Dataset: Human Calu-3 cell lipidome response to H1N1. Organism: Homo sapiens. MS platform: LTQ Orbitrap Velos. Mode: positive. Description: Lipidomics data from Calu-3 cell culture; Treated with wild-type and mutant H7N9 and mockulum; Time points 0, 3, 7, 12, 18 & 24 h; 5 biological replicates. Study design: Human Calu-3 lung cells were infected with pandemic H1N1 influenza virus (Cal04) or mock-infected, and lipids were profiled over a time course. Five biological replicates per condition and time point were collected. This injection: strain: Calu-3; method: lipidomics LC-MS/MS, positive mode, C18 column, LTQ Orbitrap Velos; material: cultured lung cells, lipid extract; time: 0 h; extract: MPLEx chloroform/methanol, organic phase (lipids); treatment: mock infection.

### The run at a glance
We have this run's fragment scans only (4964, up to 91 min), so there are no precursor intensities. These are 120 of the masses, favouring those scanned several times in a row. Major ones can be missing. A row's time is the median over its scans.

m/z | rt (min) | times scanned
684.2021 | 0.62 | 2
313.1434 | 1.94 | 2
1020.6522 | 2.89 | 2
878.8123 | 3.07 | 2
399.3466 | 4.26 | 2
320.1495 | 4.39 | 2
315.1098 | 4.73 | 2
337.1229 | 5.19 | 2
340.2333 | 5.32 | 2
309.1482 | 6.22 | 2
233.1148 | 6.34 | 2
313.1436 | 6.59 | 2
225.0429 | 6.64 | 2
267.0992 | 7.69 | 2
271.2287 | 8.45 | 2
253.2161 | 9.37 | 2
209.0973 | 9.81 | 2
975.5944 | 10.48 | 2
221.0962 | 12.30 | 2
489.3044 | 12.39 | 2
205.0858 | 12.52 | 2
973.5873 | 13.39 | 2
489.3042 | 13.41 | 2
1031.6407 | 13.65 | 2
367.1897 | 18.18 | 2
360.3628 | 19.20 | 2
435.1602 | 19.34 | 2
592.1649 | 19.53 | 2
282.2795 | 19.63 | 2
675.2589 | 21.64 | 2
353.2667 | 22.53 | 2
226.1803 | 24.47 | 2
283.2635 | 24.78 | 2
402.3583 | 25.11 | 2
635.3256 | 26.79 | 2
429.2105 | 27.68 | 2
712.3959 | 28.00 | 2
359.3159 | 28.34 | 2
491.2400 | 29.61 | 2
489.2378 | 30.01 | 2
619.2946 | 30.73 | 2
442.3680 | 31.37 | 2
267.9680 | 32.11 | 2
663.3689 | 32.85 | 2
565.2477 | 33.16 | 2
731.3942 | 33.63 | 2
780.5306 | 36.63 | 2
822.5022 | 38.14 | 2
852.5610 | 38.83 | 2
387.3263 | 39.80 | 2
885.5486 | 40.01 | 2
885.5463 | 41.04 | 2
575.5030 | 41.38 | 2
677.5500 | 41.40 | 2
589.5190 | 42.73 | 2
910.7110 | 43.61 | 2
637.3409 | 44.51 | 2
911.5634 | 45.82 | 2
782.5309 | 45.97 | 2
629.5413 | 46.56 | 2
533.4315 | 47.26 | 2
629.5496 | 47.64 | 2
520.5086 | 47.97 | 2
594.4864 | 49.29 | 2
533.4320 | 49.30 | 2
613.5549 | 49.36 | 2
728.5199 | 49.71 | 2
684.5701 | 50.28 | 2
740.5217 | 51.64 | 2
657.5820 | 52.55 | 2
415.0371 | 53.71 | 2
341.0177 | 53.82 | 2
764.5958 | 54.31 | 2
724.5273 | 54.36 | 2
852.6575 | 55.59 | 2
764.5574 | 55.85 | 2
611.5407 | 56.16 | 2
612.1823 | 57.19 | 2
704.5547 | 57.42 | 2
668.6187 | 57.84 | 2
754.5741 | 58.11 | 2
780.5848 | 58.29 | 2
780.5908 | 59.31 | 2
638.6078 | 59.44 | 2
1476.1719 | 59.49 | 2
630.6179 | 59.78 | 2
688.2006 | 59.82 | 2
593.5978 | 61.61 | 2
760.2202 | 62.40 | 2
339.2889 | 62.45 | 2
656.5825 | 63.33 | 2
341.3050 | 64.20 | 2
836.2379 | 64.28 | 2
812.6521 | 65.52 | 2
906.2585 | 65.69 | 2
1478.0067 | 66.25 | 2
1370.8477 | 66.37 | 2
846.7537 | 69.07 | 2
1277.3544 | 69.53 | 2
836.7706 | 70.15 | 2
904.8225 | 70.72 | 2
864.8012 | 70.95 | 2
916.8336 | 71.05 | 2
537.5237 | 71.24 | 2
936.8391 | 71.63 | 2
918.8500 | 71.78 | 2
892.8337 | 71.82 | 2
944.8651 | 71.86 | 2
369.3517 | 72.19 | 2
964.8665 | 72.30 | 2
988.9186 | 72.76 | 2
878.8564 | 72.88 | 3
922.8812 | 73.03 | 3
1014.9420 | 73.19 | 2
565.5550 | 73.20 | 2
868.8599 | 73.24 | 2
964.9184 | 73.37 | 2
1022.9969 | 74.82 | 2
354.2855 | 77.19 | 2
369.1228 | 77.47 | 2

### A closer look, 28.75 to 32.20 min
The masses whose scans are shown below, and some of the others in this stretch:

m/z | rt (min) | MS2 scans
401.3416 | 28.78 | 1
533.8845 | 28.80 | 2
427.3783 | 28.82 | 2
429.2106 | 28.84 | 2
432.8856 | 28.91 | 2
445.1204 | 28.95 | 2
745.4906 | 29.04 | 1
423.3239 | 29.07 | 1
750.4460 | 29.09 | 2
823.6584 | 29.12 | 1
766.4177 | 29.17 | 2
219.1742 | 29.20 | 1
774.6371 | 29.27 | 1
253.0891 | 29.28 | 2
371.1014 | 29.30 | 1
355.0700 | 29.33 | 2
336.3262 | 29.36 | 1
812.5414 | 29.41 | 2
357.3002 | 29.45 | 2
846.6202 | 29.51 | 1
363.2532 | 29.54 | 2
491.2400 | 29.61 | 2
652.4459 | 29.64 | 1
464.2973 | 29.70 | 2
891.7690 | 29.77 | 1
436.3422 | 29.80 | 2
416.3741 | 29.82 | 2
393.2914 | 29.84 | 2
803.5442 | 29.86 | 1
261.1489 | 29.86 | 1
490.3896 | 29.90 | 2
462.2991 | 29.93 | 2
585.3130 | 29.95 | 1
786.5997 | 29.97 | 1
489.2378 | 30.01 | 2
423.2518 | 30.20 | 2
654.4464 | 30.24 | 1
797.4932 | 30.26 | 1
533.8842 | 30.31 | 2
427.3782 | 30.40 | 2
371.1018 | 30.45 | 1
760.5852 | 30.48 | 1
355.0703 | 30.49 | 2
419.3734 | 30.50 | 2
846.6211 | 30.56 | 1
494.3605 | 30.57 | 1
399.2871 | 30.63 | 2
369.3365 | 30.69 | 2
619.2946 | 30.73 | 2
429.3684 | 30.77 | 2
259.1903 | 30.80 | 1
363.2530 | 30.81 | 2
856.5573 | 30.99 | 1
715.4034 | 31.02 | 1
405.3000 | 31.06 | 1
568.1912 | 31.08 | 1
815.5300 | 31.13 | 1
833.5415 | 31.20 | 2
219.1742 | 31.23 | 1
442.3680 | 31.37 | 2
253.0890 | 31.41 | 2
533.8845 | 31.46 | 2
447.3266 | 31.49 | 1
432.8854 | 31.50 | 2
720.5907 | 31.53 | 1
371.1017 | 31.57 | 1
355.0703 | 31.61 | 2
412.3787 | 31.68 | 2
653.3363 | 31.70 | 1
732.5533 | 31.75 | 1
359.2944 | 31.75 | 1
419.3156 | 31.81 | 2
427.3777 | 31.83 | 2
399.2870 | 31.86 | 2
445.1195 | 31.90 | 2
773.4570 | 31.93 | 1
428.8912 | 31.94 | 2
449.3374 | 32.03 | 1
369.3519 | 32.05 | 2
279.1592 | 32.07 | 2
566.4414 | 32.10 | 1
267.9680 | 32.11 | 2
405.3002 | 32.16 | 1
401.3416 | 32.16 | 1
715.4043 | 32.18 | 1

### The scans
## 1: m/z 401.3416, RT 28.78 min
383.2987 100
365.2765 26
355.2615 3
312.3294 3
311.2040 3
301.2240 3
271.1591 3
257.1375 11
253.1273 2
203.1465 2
The ion is C27H45O2+. A better scan would help confirm this. Some main peaks are unassigned, so the spectrum may be mixed.

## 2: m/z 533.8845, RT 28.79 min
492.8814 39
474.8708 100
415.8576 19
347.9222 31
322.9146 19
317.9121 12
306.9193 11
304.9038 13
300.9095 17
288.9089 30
Reads as inorganic or metal-containing ion.

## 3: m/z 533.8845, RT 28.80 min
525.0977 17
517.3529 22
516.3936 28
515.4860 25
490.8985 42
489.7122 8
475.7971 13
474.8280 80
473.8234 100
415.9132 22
Reads as inorganic or metal-containing ion.

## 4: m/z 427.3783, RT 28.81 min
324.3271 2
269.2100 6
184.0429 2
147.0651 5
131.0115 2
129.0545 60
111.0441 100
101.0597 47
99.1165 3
Ion C26H51O4+, likely [M+H]+ of C26H50O4; structure open. Likely class: Fatty Acyls.
Fragment ions:
  101.0597 C5H9O2+
  111.0441 C6H7O2+
  129.0545 C6H9O3+
  147.0651 C6H11O4+
  269.2100 C16H29O3+ (C10H22O lost)
Structure candidates for C26H50O4 [M+H]+, most likely first:
  bis(8-methylnonyl) hexanedioate, CC(C)CCCCCCCOC(=O)CCCCC(=O)OCCCCCCCC(C)C 0.21
  didecyl hexanedioate, CCCCCCCCCCOC(=O)CCCCC(=O)OCCCCCCCCCC 0.08
  bis(5-methyl-2-propan-2-ylhexyl) hexanedioate, CC(C)CCC(COC(=O)CCCCC(=O)OCC(CCC(C)C)C(C)C)C(C)C 0.03
  none of these 0.68

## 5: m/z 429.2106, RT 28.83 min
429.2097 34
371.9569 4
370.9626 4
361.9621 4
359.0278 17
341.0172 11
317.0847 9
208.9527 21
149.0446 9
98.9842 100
Ion C20H38NaO4S2+, likely [M+Na]+ of C20H38O4S2; structure open. This ion alone may not settle the call.
Fragment ions:
  149.0446 C6H13S2+
  317.0847 C12H22NaO4S2+ (C8H16 lost)
  429.2097 C20H38NaO4S2+ (precursor)

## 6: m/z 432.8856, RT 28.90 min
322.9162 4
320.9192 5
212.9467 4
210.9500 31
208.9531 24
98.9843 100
Reads as inorganic or metal-containing ion.

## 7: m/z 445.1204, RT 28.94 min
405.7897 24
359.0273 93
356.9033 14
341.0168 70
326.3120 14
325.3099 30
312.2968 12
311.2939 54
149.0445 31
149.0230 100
Low-mass fragments fit 149.0445 C5H9O5+.

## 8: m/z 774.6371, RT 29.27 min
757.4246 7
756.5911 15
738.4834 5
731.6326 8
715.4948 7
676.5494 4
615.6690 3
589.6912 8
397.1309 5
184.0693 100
Ion formula probably C44H89NO7P+.

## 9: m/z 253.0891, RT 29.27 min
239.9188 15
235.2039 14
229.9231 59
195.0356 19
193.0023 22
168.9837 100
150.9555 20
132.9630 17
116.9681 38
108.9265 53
Unassigned.

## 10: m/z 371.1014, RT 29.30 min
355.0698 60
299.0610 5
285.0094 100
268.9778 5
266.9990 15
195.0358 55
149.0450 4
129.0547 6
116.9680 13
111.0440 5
Reads as siloxane background ion.

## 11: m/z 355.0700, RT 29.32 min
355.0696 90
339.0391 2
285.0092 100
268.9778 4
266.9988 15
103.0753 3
Reads as siloxane background ion.

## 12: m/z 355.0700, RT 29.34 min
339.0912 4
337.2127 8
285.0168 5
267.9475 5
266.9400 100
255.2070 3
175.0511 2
Reads as siloxane background ion. A better scan would help confirm this.

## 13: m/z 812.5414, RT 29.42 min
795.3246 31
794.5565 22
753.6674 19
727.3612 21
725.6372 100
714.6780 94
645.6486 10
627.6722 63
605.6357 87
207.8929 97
Ion formula probably C42H80NNaO10P+. This ion alone may not settle the call. Some main peaks are unassigned, so the spectrum may be mixed.

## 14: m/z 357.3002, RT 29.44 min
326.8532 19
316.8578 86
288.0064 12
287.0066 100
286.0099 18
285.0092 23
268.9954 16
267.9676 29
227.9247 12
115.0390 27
Ion formula probably C21H41O4+. A better scan would help confirm this. Some main peaks are unassigned, so the spectrum may be mixed.

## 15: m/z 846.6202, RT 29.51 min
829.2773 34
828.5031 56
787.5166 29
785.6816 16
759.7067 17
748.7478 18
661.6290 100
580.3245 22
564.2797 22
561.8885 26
Ion formula probably C46H89NO10P+. A better scan would help confirm this.

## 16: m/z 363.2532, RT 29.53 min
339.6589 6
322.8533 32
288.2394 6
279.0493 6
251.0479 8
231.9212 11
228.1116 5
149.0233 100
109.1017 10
Tentatively Diheptyl phthalate, CCCCCCCOC(=O)c1ccccc1C(=O)OCCCCCCC or a related isomer (C22H34O4, [M+H]+). A better scan would help confirm this.
Fragment ions:
  109.1017 C8H13+
  149.0233 C8H5O3+
Structure candidates for C22H34O4 [M+H]+, most likely first:
  Diheptyl phthalate, CCCCCCCOC(=O)c1ccccc1C(=O)OCCCCCCC 0.11
  none of these 0.89

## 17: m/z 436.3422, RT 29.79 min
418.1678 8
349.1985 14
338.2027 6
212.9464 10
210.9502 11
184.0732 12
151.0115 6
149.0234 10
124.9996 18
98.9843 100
Ion formula probably C26H46NO4+. A better scan would help confirm this.

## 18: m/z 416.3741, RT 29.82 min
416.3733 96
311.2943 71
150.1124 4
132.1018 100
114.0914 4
Tentatively CCCCCCCCCCCCCCCCCC(=O)OCCN(CCO)CCO or a related isomer (C24H49NO4, [M+H]+). Likely class: Fatty Acyls.
Fragment ions:
  132.1018 C6H14NO2+
  311.2943 C20H39O2+ (C4H11NO2 lost)
  416.3733 C24H50NO4+ (precursor)

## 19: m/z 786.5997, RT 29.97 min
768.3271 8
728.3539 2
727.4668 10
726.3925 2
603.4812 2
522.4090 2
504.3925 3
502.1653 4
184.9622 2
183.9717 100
Ion formula probably C44H85NO8P+. Some main peaks are unassigned, so the spectrum may be mixed.

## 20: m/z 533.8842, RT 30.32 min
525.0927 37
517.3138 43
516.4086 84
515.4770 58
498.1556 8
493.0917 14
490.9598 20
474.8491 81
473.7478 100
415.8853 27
Reads as inorganic or metal-containing ion. A better scan would help confirm this.

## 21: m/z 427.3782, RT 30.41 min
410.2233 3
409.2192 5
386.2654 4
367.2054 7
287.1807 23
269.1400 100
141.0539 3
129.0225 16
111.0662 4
The ion is C26H51O4+. A better scan would help confirm this. Some main peaks are unassigned, so the spectrum may be mixed.

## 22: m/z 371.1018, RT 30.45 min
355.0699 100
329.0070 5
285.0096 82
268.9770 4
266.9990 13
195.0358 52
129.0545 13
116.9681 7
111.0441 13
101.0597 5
Reads as siloxane background ion.

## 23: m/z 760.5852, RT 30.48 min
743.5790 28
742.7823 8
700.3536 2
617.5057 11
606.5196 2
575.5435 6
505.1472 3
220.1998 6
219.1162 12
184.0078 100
The ion is C42H83NO8P+.

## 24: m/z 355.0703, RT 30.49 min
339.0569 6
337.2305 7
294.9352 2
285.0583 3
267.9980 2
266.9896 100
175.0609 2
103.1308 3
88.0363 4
Reads as siloxane background ion. A better scan would help confirm this.

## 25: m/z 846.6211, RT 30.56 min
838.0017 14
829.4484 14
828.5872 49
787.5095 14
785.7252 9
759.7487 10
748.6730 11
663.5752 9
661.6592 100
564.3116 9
Ion formula probably C46H89NO10P+. A better scan would help confirm this.

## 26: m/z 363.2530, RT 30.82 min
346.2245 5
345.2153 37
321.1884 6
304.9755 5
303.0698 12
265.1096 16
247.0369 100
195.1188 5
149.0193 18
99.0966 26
The ion is C22H35O4+. A better scan would help confirm this. Some main peaks are unassigned, so the spectrum may be mixed.

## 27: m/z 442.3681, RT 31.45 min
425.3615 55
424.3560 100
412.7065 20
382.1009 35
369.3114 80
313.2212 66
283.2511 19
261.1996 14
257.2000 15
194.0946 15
Ion formula probably C29H48NO2+.

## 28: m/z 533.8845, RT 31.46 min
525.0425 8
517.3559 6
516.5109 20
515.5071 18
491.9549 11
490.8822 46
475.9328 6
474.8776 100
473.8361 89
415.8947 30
Reads as inorganic or metal-containing ion.

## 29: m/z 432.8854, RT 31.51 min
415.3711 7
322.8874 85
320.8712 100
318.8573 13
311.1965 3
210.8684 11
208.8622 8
Reads as inorganic or metal-containing ion.

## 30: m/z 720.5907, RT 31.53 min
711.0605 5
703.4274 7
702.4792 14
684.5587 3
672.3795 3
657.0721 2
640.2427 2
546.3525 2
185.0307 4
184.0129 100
Ion formula probably C40H83NO7P+.

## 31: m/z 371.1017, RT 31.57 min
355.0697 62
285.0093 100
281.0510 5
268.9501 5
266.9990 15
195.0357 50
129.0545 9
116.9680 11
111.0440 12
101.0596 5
Reads as siloxane background ion.

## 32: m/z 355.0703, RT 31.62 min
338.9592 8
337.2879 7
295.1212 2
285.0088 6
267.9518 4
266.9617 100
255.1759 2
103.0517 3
Reads as siloxane background ion. A better scan would help confirm this.

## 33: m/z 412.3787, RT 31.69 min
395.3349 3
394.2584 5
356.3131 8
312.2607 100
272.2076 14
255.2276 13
Ion formula probably C25H50NO3+. A better scan would help confirm this. Some main peaks are unassigned, so the spectrum may be mixed.

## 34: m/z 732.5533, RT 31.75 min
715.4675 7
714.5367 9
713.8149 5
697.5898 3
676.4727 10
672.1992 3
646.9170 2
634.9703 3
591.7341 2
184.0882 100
Ion formula probably C40H79NO8P+.

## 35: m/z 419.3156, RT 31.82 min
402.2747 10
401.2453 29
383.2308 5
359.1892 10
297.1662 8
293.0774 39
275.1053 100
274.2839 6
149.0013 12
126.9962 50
The ion is C26H43O4+. A better scan would help confirm this. Some main peaks are unassigned, so the spectrum may be mixed.

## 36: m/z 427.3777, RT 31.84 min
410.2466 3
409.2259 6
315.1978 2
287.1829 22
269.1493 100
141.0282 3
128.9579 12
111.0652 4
The ion is C26H51O4+. A better scan would help confirm this. Some main peaks are unassigned, so the spectrum may be mixed.

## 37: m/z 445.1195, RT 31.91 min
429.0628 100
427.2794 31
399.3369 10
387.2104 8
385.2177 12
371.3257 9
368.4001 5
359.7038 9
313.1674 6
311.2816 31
Reads as siloxane background ion. A better scan would help confirm this.

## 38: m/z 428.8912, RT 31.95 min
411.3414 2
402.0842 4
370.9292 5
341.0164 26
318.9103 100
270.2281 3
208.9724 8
The ion is C9H16Cl6O4P+. A better scan would help confirm this. Some main peaks are unassigned, so the spectrum may be mixed.

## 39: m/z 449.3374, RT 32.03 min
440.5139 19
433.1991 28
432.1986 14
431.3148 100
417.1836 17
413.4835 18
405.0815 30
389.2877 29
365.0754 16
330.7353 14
Ion formula probably C26H45N2O4+. A better scan would help confirm this.

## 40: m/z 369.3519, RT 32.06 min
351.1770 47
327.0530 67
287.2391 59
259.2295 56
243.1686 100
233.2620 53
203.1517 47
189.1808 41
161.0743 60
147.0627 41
The ion is C27H45+. A better scan would help confirm this. Some main peaks are unassigned, so the spectrum may be mixed.

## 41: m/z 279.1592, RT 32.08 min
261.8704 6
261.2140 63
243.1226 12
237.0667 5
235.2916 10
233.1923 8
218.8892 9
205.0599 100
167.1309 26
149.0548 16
The ion is C16H23O4+. A better scan would help confirm this. Some main peaks are unassigned, so the spectrum may be mixed.

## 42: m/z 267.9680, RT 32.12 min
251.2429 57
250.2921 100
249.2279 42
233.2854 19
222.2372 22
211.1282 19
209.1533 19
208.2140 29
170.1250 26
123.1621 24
Reads as inorganic or metal-containing ion. A better scan would help confirm this.

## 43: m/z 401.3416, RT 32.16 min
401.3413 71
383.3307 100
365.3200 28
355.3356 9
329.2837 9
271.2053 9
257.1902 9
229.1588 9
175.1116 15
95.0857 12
The ion is C27H45O2+. Likely class: Steroids and steroid derivatives.
Fragment ions:
  95.0857 C7H11+
  175.1116 C12H15O+
  229.1588 C16H21O+ (C11H24O lost)
  257.1902 C18H25O+ (C9H20O lost)
  271.2053 C19H27O+ (C8H18O lost)
  329.2837 C23H37O+ (C4H8O lost)
  355.3356 C26H43+ (CH2O2 lost)
  365.3200 C27H41+ (2 H2O lost)
  383.3307 C27H43O+ (H2O lost)
  401.3413 C27H45O2+ (precursor)

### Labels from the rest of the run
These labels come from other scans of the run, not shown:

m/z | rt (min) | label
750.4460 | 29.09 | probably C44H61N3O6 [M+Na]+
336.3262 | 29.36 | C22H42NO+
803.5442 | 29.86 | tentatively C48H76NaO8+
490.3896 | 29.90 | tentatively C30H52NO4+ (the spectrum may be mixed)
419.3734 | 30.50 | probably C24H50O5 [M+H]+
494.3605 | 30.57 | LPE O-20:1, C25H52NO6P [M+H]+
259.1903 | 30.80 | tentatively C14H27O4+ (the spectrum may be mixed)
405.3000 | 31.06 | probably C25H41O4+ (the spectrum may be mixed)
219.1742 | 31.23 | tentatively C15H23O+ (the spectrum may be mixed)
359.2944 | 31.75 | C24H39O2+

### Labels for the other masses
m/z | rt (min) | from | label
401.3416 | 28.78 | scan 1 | probably C27H45O2+ (the spectrum may be mixed)
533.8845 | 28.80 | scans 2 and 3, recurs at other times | probably an inorganic or metal-containing ion (perhaps background, or a peak's tail)
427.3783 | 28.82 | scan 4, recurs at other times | probably C26H50O4 [M+H]+ (perhaps background, or a peak's tail)
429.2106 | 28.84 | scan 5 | probably C20H38O4S2 [M+Na]+
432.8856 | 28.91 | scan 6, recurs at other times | probably an inorganic or metal-containing ion (perhaps background, or a peak's tail)
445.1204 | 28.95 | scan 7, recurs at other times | unknown (perhaps background, or a peak's tail)
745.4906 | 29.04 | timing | probably [M+NH4]+ of the molecule that gives 750.4460 (C44H61N3O6)
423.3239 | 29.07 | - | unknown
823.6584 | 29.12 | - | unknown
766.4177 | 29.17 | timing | probably [M+K]+ of the molecule that gives 750.4460 (C44H61N3O6)
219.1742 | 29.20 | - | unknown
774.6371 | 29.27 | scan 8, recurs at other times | tentatively C44H89NO7P+ (perhaps background, or a peak's tail)
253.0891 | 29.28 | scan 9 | unknown
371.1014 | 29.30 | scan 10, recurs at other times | probably a siloxane background ion (perhaps background, or a peak's tail)
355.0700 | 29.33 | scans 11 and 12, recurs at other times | probably a siloxane background ion (perhaps background, or a peak's tail)
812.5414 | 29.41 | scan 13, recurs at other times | tentatively C42H80NNaO10P+ (the spectrum may be mixed) (perhaps background, or a peak's tail)
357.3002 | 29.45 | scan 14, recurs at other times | tentatively C21H41O4+ (the spectrum may be mixed) (perhaps background, or a peak's tail)
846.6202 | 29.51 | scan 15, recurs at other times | tentatively C46H89NO10P+ (perhaps background, or a peak's tail)
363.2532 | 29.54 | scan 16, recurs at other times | tentatively Diheptyl phthalate or an isomer, C22H34O4 [M+H]+, usually a lab contaminant (perhaps background, or a peak's tail)
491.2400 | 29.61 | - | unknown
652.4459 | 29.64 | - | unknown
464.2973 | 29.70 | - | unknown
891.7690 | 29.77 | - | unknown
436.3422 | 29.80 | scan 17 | tentatively C26H46NO4+
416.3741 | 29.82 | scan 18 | tentatively CCCCCCCCCCCCCCCCCC(=O)OCCN(CCO)CCO or an isomer, C24H49NO4 [M+H]+, usually a lab contaminant
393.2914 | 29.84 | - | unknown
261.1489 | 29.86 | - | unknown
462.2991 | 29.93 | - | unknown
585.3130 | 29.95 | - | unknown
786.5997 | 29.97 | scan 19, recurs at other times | tentatively C44H85NO8P+ (the spectrum may be mixed) (perhaps background, or a peak's tail)
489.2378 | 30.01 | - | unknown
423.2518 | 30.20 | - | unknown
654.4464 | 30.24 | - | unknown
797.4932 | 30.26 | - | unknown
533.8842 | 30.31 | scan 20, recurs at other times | probably an inorganic or metal-containing ion (perhaps background, or a peak's tail)
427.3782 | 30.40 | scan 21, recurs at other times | probably C26H51O4+ (the spectrum may be mixed) (perhaps background, or a peak's tail)
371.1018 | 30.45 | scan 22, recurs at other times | probably a siloxane background ion (perhaps background, or a peak's tail)
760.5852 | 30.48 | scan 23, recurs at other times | probably C42H83NO8P+ (perhaps background, or a peak's tail)
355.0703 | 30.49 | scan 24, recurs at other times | probably a siloxane background ion (perhaps background, or a peak's tail)
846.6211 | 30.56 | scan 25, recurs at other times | tentatively C46H89NO10P+ (perhaps background, or a peak's tail)
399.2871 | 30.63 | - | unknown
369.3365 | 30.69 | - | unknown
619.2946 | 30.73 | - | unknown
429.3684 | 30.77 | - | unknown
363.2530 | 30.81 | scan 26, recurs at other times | probably C22H35O4+ (the spectrum may be mixed) (perhaps background, or a peak's tail)
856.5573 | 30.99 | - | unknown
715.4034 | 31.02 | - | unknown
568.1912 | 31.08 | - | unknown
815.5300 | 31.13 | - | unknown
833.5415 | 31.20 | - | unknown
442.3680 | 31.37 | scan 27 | tentatively C29H48NO2+
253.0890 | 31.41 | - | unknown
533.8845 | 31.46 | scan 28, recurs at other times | probably an inorganic or metal-containing ion (perhaps background, or a peak's tail)
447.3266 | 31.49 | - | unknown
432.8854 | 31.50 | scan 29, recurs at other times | probably an inorganic or metal-containing ion (perhaps background, or a peak's tail)
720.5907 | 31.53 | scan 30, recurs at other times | tentatively C40H83NO7P+ (perhaps background, or a peak's tail)
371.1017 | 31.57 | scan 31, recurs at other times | probably a siloxane background ion (perhaps background, or a peak's tail)
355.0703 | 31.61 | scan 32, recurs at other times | probably a siloxane background ion (perhaps background, or a peak's tail)
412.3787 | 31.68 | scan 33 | tentatively C25H50NO3+ (the spectrum may be mixed)
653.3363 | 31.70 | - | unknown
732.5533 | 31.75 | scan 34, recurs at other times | tentatively C40H79NO8P+ (perhaps background, or a peak's tail)
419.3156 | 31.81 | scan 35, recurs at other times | probably C26H43O4+ (the spectrum may be mixed) (perhaps background, or a peak's tail)
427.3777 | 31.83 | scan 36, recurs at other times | probably C26H51O4+ (the spectrum may be mixed) (perhaps background, or a peak's tail)
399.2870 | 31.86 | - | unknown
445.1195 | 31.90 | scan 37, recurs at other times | probably a siloxane background ion (perhaps background, or a peak's tail)
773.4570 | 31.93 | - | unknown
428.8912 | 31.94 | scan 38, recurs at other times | probably C9H16Cl6O4P+ (the spectrum may be mixed) (perhaps background, or a peak's tail)
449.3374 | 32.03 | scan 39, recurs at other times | tentatively C26H45N2O4+ (perhaps background, or a peak's tail)
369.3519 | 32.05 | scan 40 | probably C27H45+ (the spectrum may be mixed)
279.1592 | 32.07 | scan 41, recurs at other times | probably C16H23O4+ (the spectrum may be mixed) (perhaps background, or a peak's tail)
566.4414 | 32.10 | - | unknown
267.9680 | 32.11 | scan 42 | probably an inorganic or metal-containing ion
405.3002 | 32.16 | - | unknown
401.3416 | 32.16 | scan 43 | C27H45O2+
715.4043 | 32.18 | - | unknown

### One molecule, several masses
- At 29.09 min, 3 masses probably come from one molecule, C44H61N3O6: 750.4460 [M+Na]+, 745.4906 [M+NH4]+ and 766.4177 [M+K]+.